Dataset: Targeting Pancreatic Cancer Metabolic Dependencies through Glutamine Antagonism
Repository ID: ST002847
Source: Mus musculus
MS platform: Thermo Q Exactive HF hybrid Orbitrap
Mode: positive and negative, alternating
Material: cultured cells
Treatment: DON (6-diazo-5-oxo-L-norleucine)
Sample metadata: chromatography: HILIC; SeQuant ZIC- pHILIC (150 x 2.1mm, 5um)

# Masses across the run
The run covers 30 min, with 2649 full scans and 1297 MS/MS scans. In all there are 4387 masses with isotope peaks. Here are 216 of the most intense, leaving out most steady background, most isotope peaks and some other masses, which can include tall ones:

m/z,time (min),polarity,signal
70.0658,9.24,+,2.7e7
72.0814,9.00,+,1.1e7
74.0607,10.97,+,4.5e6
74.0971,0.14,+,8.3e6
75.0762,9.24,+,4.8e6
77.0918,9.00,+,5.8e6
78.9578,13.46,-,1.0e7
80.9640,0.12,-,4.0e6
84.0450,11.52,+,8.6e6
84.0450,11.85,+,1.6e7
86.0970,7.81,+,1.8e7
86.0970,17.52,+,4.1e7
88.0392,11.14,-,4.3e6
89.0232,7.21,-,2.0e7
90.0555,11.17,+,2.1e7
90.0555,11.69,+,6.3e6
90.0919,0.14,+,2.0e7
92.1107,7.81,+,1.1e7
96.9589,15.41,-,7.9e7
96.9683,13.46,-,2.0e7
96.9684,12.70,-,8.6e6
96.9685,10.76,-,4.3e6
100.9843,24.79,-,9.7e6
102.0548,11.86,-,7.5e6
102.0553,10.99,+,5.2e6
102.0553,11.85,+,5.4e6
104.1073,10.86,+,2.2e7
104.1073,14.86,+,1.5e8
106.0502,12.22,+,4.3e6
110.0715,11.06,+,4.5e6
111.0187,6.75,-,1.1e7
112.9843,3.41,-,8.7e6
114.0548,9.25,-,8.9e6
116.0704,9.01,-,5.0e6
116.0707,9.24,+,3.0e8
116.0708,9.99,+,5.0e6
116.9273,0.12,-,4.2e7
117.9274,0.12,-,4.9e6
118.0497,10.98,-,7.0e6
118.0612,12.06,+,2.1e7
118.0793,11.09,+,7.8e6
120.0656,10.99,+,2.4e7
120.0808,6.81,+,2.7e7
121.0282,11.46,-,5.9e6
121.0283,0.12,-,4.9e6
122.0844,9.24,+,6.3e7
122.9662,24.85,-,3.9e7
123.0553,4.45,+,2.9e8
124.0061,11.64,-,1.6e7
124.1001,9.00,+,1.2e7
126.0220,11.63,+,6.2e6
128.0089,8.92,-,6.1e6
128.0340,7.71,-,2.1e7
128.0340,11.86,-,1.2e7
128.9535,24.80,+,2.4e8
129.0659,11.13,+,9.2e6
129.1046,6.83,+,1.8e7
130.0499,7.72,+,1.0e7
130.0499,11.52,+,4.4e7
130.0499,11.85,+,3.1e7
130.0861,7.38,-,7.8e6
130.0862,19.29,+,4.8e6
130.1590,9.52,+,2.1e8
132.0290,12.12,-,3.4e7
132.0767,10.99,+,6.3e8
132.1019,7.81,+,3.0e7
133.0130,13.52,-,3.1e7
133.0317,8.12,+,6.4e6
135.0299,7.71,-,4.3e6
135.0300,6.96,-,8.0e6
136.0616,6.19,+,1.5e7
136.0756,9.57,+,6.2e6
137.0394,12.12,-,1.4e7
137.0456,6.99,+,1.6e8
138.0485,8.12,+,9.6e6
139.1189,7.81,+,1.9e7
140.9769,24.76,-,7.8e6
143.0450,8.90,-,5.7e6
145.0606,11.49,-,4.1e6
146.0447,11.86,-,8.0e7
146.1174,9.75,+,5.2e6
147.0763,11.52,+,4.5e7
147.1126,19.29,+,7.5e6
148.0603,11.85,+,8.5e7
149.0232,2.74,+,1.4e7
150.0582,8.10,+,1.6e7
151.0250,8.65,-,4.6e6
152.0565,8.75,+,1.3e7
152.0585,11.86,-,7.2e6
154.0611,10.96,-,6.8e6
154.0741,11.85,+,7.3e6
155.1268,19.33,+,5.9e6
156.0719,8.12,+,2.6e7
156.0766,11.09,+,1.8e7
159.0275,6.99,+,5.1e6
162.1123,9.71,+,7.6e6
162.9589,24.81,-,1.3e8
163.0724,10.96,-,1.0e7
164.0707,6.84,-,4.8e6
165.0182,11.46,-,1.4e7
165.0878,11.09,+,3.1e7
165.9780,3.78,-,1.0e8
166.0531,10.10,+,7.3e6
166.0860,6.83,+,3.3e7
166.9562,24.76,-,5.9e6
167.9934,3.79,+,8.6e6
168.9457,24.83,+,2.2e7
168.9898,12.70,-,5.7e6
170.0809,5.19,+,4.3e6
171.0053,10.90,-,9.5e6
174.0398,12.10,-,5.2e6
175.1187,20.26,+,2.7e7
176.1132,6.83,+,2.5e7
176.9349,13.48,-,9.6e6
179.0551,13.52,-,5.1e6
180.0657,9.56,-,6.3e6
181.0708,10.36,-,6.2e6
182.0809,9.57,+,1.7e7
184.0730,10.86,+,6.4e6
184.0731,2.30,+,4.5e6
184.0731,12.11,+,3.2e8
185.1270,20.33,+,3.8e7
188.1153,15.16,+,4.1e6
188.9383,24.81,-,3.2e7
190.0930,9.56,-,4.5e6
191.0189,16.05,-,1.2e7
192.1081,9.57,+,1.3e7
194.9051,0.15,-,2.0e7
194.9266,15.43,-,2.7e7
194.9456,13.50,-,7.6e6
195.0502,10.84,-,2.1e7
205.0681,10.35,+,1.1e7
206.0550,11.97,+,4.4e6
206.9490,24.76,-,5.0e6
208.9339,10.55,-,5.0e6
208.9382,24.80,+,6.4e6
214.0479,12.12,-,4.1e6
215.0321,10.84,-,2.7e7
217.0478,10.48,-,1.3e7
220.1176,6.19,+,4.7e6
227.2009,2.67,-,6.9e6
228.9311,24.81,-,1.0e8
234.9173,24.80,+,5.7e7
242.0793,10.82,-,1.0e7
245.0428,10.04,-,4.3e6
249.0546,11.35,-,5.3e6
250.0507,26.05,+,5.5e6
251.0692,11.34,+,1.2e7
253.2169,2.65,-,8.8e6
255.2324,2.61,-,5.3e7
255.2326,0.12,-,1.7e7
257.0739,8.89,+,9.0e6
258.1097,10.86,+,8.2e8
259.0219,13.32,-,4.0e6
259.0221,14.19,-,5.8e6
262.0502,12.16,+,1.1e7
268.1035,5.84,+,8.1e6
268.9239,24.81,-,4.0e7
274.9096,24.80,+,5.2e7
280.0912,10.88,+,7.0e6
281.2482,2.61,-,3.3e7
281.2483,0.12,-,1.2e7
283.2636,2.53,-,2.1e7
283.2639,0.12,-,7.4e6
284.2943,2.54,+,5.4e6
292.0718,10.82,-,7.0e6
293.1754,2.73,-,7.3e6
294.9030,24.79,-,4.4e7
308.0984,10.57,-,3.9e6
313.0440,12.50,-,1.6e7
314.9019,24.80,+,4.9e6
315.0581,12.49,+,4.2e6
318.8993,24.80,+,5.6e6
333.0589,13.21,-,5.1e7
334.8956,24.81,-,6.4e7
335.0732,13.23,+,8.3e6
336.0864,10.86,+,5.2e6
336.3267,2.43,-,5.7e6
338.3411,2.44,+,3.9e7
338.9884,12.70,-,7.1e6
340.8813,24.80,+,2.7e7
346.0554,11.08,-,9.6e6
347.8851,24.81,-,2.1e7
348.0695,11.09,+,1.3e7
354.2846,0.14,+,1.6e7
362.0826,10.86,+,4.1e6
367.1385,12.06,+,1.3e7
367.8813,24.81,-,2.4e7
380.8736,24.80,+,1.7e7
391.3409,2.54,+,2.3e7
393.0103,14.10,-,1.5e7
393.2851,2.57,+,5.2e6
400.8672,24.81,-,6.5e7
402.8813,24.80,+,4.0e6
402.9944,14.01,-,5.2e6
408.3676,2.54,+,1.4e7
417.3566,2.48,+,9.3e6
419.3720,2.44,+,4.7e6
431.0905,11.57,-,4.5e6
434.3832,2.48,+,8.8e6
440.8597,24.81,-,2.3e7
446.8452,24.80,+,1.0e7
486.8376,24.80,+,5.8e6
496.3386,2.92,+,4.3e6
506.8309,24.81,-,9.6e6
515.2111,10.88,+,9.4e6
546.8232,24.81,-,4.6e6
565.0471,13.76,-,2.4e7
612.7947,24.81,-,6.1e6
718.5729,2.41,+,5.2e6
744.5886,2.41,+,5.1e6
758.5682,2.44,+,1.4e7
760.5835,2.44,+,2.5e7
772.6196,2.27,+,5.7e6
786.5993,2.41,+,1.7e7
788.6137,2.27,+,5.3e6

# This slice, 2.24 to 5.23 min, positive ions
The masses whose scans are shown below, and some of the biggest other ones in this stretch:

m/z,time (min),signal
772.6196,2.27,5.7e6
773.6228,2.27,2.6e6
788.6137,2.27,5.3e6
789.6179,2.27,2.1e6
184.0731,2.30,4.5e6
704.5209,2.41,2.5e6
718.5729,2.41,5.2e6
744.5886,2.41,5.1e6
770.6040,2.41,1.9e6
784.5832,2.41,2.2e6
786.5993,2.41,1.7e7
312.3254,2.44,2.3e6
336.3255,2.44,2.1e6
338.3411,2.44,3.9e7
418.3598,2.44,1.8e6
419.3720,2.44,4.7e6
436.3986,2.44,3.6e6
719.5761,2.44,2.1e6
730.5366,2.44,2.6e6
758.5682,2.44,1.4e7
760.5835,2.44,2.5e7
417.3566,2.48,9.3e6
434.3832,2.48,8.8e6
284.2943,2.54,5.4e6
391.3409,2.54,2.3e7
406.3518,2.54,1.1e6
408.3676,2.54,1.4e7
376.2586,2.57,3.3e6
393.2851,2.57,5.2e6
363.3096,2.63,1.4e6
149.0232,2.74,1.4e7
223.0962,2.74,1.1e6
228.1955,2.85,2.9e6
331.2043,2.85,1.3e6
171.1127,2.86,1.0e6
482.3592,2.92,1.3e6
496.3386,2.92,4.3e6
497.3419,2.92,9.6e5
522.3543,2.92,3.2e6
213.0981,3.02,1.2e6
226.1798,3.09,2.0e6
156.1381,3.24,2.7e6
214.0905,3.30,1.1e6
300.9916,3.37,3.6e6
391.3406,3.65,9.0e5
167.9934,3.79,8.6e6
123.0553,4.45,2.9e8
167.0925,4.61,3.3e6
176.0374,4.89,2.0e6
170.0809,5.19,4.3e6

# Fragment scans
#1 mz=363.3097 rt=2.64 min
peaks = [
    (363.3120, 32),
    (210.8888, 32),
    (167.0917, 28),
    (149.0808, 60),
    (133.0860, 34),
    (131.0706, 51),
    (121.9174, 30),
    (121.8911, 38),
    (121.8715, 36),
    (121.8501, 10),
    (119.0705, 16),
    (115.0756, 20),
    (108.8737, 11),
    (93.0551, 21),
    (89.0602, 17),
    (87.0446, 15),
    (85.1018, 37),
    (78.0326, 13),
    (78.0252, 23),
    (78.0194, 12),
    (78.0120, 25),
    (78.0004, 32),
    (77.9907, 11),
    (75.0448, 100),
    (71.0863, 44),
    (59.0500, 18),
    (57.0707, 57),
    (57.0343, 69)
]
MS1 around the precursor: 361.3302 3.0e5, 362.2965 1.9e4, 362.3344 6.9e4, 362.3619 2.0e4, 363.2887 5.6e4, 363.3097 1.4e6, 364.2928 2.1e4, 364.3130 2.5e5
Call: Likely formula C20H42O5 ([M+H]+, ion C20H43O5+). Class: Glycerolipids.
Peak assignments: 363.3120 C20H43O5+ (precursor) | 167.0917 C6H15O5+ | 149.0808 C6H13O4+ | 131.0706 C6H11O3+ | 119.0705 C5H11O3+ | 115.0756 C6H11O2+ | 93.0551 C3H9O3+ | 87.0446 C4H7O2+ | 85.1018 C6H13+ | 75.0448 C3H7O2+ | 71.0863 C5H11+ | 59.0500 C3H7O+ | 57.0707 C4H9+ | 57.0343 C3H5O+
Chance of each structure for C20H42O5 [M+H]+: 3-(2-hydroxy-3-tetradecoxypropoxy)propane-1,2-diol, CCCCCCCCCCCCCCOCC(O)COCC(O)CO: 0.50 | something else: 0.50

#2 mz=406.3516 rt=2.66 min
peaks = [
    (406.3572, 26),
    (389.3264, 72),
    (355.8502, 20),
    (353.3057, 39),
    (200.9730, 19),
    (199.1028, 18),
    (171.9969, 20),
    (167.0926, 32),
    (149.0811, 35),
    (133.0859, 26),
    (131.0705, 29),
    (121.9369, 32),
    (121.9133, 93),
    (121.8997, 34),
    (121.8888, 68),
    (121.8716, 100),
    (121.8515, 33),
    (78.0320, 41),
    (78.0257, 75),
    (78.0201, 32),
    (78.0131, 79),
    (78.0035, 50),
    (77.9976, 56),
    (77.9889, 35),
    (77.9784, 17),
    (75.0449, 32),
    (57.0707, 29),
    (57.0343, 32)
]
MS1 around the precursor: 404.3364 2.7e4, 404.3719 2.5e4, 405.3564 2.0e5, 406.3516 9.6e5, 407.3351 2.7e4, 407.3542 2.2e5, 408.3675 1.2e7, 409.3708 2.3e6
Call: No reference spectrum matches. Formula: undetermined.

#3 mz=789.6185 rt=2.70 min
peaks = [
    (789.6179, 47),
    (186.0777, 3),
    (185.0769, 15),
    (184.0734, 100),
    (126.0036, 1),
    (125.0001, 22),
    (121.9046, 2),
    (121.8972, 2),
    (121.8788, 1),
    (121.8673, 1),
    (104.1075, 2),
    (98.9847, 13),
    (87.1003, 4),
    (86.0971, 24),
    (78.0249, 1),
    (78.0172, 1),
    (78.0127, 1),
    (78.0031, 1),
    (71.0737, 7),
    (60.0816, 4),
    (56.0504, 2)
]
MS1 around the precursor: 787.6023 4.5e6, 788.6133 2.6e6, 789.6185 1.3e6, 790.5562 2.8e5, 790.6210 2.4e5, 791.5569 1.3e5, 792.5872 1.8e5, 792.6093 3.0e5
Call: [M+H]+ of PC 36:1, C44H86NO8P. What was isolated is the M+1 isotope of that ion.

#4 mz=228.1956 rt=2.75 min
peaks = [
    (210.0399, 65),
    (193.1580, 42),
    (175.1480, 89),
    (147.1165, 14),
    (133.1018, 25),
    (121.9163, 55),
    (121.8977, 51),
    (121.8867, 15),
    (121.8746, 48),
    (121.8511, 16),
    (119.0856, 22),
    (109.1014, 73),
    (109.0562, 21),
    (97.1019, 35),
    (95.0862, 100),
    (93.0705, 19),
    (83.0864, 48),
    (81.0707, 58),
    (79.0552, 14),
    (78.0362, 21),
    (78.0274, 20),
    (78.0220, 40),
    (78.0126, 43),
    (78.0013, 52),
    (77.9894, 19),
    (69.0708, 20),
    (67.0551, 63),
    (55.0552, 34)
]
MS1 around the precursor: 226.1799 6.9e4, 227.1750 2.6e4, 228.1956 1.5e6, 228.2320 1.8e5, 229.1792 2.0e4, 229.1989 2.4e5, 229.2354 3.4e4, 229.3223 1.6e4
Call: Ion formula C13H26NO2+; adduct and structure open.

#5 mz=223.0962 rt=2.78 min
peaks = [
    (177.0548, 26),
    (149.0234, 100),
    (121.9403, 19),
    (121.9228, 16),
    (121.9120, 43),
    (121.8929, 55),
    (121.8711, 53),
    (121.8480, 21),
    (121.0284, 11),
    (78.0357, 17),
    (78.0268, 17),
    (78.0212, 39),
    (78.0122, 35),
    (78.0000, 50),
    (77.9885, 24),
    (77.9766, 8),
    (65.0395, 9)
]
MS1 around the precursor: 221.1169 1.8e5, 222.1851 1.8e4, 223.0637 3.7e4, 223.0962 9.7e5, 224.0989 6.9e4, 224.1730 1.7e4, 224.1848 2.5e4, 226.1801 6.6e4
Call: Tentatively Diethyl phthalate, CCOC(=O)c1ccccc1C(=O)OCC or a related isomer (C12H14O4, [M+H]+). Much of the strong signal is not assigned to this ion.

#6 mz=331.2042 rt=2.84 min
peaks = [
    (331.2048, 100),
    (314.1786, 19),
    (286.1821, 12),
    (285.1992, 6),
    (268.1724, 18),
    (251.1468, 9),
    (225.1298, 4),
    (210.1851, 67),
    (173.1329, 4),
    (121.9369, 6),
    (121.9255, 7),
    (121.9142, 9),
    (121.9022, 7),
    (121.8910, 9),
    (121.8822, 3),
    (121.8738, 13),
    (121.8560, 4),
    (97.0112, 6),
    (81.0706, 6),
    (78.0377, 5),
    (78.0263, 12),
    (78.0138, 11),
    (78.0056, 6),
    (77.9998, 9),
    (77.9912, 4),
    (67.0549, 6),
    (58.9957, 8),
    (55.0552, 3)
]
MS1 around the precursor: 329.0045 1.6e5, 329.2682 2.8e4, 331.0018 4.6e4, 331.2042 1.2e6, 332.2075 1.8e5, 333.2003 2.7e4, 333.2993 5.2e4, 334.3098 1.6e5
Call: Tentative composition C16H31N2O3S+. This spectrum alone may not be enough to confirm it.

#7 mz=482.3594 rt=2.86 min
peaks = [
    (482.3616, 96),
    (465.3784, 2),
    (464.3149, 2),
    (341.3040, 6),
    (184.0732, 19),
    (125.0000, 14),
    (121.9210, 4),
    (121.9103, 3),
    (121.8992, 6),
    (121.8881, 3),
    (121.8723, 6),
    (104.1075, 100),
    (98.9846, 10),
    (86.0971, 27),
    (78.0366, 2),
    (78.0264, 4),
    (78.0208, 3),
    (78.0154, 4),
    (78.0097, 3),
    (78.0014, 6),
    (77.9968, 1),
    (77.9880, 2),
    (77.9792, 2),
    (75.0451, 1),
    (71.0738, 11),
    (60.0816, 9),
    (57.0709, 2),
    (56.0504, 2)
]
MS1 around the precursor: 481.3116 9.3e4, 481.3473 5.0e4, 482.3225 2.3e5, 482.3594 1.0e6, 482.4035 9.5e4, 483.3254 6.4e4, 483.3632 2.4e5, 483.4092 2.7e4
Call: Tentatively the lipid LPC O-16:0 (C24H52NO6P, [M+H]+).
Peak assignments: 482.3616 C24H53NO6P+ (precursor) | 125.0000 C2H6O4P+ | 104.1075 C5H14NO+ | 98.9846 H4O4P+ | 86.0971 C5H12N+ | 60.0816 C3H10N+

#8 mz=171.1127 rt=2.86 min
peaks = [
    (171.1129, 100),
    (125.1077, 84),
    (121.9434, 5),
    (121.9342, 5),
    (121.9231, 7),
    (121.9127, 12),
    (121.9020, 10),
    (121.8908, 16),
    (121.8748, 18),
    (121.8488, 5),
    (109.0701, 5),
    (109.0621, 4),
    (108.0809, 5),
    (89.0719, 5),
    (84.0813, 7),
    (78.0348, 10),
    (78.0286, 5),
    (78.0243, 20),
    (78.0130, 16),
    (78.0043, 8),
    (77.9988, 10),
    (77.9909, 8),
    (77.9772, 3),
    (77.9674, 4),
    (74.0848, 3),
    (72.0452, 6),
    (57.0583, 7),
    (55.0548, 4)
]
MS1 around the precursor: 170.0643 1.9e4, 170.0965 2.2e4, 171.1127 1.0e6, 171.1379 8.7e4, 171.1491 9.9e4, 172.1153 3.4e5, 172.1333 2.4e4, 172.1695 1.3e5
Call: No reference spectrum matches. Formula: undetermined. Mass differences fit CH2O2 to 125.1077.

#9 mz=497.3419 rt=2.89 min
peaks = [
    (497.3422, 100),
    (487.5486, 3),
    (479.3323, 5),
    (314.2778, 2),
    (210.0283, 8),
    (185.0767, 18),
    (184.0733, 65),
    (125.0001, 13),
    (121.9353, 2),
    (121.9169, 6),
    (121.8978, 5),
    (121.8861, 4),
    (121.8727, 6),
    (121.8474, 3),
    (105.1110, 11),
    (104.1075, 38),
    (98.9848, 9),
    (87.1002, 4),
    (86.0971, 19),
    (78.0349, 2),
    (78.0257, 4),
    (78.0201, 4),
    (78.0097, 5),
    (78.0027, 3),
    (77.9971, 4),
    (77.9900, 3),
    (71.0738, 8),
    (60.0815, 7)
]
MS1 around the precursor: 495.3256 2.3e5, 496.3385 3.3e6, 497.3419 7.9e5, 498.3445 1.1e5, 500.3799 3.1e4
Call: Ion formula C24H51NO7P+; adduct and structure open. Class: Glycerophospholipids. What was isolated is the M+1 isotope of that ion.

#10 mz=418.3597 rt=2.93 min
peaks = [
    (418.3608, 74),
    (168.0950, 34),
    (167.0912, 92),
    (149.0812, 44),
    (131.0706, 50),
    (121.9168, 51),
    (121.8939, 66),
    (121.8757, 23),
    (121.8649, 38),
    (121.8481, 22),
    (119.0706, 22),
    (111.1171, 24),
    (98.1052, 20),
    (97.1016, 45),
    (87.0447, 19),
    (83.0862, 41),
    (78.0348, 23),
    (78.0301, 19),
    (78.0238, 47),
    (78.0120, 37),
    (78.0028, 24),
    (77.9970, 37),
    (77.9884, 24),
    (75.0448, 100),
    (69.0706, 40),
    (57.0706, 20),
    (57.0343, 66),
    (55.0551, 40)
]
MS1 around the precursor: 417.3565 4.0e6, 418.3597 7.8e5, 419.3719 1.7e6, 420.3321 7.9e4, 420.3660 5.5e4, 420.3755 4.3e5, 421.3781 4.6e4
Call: Tentative composition C24H49O5+. What was isolated is the M+1 isotope of that ion.

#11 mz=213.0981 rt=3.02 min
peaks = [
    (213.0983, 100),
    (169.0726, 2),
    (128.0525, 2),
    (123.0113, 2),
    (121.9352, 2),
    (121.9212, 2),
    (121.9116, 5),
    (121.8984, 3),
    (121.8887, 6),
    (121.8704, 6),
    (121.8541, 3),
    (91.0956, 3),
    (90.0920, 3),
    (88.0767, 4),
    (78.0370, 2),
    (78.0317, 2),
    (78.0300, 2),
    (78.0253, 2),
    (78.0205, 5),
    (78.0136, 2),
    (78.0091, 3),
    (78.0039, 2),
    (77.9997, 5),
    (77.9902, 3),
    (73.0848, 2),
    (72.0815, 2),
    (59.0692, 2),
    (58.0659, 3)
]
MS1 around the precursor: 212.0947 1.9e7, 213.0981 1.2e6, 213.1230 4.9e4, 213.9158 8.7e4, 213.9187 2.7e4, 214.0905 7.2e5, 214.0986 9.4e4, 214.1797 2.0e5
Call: Ion formula C7H18NO4S+; adduct and structure open. What was isolated is the M+1 isotope of that ion.

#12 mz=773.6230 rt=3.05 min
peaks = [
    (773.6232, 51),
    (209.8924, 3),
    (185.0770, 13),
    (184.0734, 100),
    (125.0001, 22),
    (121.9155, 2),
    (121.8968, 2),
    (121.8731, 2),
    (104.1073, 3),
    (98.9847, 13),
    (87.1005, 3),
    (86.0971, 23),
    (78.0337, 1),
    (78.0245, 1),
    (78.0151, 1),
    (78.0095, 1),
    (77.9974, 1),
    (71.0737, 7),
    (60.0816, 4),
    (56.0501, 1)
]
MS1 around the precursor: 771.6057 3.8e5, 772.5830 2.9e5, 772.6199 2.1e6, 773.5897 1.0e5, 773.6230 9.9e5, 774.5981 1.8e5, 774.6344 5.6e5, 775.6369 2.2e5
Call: Probably PC O-36:2, C44H86NO7P, as [M+H]+. What was isolated is the M+1 isotope of that ion.

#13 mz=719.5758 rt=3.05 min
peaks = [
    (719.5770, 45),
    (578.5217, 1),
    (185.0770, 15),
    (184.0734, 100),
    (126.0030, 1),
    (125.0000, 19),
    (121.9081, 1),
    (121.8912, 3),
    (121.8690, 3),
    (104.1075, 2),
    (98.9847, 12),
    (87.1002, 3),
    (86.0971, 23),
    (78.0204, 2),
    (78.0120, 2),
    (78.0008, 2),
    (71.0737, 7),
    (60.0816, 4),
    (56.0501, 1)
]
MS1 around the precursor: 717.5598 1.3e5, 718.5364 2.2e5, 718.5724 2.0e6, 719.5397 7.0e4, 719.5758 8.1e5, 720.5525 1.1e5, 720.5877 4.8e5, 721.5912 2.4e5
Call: [M+H]+ of PC O-32:1, C40H80NO7P. What was isolated is the M+1 isotope of that ion.

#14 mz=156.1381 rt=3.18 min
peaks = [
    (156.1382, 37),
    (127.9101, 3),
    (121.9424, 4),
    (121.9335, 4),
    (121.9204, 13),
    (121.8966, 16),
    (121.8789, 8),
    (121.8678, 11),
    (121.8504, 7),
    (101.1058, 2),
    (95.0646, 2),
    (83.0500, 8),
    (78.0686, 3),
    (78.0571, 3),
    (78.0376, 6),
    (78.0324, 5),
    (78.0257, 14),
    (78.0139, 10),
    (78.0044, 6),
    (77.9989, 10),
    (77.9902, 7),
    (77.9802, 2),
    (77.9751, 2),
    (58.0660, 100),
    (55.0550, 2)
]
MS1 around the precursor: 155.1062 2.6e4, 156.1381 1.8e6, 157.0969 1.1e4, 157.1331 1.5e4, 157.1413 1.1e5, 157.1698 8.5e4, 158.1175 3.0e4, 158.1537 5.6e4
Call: [M+H]+ of C9H17NO; best candidate, uncertain: Triacetonamine, CC1(C)CC(=O)CC(C)(C)N1. Class: Piperidines.
Peak assignments: 156.1382 C9H18NO+ (precursor) | 83.0500 C5H7O+ | 58.0660 C3H8N+
Chance of each structure for C9H17NO [M+H]+: Triacetonamine, CC1(C)CC(=O)CC(C)(C)N1: 0.67 | something else: 0.33

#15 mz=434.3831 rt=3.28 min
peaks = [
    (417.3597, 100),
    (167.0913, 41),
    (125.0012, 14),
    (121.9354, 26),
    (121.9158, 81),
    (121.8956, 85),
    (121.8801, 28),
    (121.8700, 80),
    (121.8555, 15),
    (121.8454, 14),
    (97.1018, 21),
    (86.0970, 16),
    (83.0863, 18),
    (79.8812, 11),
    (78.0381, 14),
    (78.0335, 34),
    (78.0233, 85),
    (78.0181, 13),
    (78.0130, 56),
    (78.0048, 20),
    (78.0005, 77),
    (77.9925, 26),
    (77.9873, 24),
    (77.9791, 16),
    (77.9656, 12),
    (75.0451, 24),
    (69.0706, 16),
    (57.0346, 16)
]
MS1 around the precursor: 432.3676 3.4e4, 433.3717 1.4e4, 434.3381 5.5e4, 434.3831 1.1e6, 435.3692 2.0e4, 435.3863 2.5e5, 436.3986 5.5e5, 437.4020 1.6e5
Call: Tentative composition C24H52NO5+. Another ion of the same compound would help confirm this. Much of the strong signal is not assigned to this ion.

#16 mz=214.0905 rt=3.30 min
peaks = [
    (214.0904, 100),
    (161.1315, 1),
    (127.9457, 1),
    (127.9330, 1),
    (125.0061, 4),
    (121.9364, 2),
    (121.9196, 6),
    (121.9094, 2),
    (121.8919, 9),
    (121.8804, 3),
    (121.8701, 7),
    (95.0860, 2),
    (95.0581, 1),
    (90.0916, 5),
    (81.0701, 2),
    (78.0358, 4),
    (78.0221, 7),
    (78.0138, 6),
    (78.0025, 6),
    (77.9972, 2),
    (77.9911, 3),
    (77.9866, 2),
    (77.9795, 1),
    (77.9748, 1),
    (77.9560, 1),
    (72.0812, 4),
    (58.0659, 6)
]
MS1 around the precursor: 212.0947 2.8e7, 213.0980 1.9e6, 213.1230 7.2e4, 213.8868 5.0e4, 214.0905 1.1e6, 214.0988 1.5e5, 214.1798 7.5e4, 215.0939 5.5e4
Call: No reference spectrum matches. Formula: undetermined.

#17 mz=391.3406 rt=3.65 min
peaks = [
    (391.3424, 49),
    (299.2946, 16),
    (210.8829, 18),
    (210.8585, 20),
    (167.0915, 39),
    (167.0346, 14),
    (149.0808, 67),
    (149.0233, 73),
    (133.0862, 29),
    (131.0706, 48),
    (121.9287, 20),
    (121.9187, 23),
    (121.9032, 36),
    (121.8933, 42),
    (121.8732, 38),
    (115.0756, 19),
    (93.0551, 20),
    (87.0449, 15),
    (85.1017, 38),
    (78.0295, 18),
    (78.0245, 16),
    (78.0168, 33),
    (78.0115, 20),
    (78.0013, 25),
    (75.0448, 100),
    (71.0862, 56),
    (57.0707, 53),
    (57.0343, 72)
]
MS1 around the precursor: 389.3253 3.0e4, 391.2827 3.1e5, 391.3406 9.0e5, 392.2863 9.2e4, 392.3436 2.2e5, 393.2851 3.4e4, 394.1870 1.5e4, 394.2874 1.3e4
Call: Tentatively 3-(3-hexadecoxy-2-hydroxypropoxy)propane-1,2-diol, CCCCCCCCCCCCCCCCOCC(O)COCC(O)CO or a related isomer (C22H46O5, [M+H]+).
Peak assignments: 391.3424 C22H47O5+ (precursor) | 167.0915 C6H15O5+ | 149.0808 C6H13O4+ | 131.0706 C6H11O3+ | 115.0756 C6H11O2+ | 93.0551 C3H9O3+ | 87.0449 C4H7O2+ | 85.1017 C6H13+ | 75.0448 C3H7O2+ | 71.0862 C5H11+ | 57.0707 C4H9+ | 57.0343 C3H5O+
Chance of each structure for C22H46O5 [M+H]+: 3-(3-hexadecoxy-2-hydroxypropoxy)propane-1,2-diol, CCCCCCCCCCCCCCCCOCC(O)COCC(O)CO: 0.34 | 3-(2-hexadecoxy-3-hydroxypropoxy)propane-1,2-diol, CCCCCCCCCCCCCCCCOC(CO)COCC(O)CO: 0.12 | 3-(2-butoxy-3-dodecoxypropoxy)propane-1,2-diol, CCCCCCCCCCCCOCC(COCC(O)CO)OCCCC: 0.07 | 3-(1-butoxy-3-dodecoxypropan-2-yl)oxypropane-1,2-diol, CCCCCCCCCCCCOCC(COCCCC)OCC(O)CO: 0.05 | something else: 0.42

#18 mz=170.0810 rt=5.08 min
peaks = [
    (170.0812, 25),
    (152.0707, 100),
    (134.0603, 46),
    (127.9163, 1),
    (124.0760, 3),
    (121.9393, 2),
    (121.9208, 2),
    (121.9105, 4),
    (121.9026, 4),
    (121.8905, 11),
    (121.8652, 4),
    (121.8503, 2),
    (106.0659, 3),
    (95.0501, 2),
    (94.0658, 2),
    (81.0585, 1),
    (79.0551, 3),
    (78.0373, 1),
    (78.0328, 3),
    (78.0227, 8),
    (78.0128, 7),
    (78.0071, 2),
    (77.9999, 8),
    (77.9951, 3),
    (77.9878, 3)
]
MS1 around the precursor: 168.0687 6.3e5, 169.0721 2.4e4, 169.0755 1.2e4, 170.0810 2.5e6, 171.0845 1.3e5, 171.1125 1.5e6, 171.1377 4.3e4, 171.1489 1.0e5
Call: Likely formula C8H11NO3 ([M+H]+, ion C8H12NO3+). A better scan would help confirm this.
Peak assignments: 170.0812 C8H12NO3+ (precursor) | 152.0707 C8H10NO2+ | 134.0603 C8H8NO+
Chance of each structure for C8H11NO3 [M+H]+: pyridoxine, Cc1ncc(CO)c(CO)c1O: 0.35 | 2,5-bis(hydroxymethyl)-4-methylpyridin-3-ol, Cc1c(CO)cnc(CO)c1O: 0.04 | something else: 0.61

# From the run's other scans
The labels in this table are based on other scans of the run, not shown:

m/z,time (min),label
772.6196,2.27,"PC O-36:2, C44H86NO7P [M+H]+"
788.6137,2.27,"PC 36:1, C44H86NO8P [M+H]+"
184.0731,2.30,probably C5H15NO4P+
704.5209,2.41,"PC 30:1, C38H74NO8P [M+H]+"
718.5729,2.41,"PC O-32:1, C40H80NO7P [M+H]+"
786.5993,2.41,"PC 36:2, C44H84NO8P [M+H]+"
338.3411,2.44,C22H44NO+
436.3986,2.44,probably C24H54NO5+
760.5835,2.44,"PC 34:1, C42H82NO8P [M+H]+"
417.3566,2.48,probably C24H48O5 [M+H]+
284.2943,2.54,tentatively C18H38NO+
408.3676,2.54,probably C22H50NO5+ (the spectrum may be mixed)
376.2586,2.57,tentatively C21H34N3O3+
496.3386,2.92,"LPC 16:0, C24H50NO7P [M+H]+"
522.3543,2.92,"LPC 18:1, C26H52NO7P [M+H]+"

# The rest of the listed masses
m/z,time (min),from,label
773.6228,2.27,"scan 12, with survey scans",probably an isotope peak of 772.6196
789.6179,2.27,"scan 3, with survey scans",probably an isotope peak of 788.6137
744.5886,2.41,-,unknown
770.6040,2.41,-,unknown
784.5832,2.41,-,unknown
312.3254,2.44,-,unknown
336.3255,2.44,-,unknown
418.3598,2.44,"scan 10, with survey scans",probably an isotope peak of 417.3566
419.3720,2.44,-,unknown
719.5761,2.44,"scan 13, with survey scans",probably an isotope peak of 718.5729
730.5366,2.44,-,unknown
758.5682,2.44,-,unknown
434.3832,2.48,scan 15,tentatively C24H52NO5+ (the spectrum may be mixed)
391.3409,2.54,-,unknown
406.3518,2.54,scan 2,unknown
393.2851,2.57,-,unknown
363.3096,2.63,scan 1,probably C20H42O5 [M+H]+
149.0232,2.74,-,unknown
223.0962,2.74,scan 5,"tentatively Diethyl phthalate or an isomer, C12H14O4 [M+H]+ (the spectrum may be mixed), usually a lab contaminant"
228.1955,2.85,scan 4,probably C13H26NO2+
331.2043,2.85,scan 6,tentatively C16H31N2O3S+
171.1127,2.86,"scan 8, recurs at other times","unknown (perhaps background, or a peak's tail)"
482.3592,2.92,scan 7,"tentatively LPC O-16:0, C24H52NO6P [M+H]+"
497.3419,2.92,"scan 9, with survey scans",probably an isotope peak of 496.3386
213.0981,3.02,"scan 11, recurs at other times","perhaps an isotope peak of C7H18NO4S+ (perhaps background, or a peak's tail)"
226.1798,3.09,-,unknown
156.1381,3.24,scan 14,"tentatively Triacetonamine, C9H17NO [M+H]+, usually a lab contaminant"
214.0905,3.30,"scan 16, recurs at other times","unknown (perhaps background, or a peak's tail)"
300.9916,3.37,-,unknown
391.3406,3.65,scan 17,"tentatively 3-(3-hexadecoxy-2-hydroxypropoxy)propane-1,2-diol or an isomer, C22H46O5 [M+H]+, usually a lab contaminant"
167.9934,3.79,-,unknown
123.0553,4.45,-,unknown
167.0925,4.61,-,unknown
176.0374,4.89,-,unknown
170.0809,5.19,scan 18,probably C8H11NO3 [M+H]+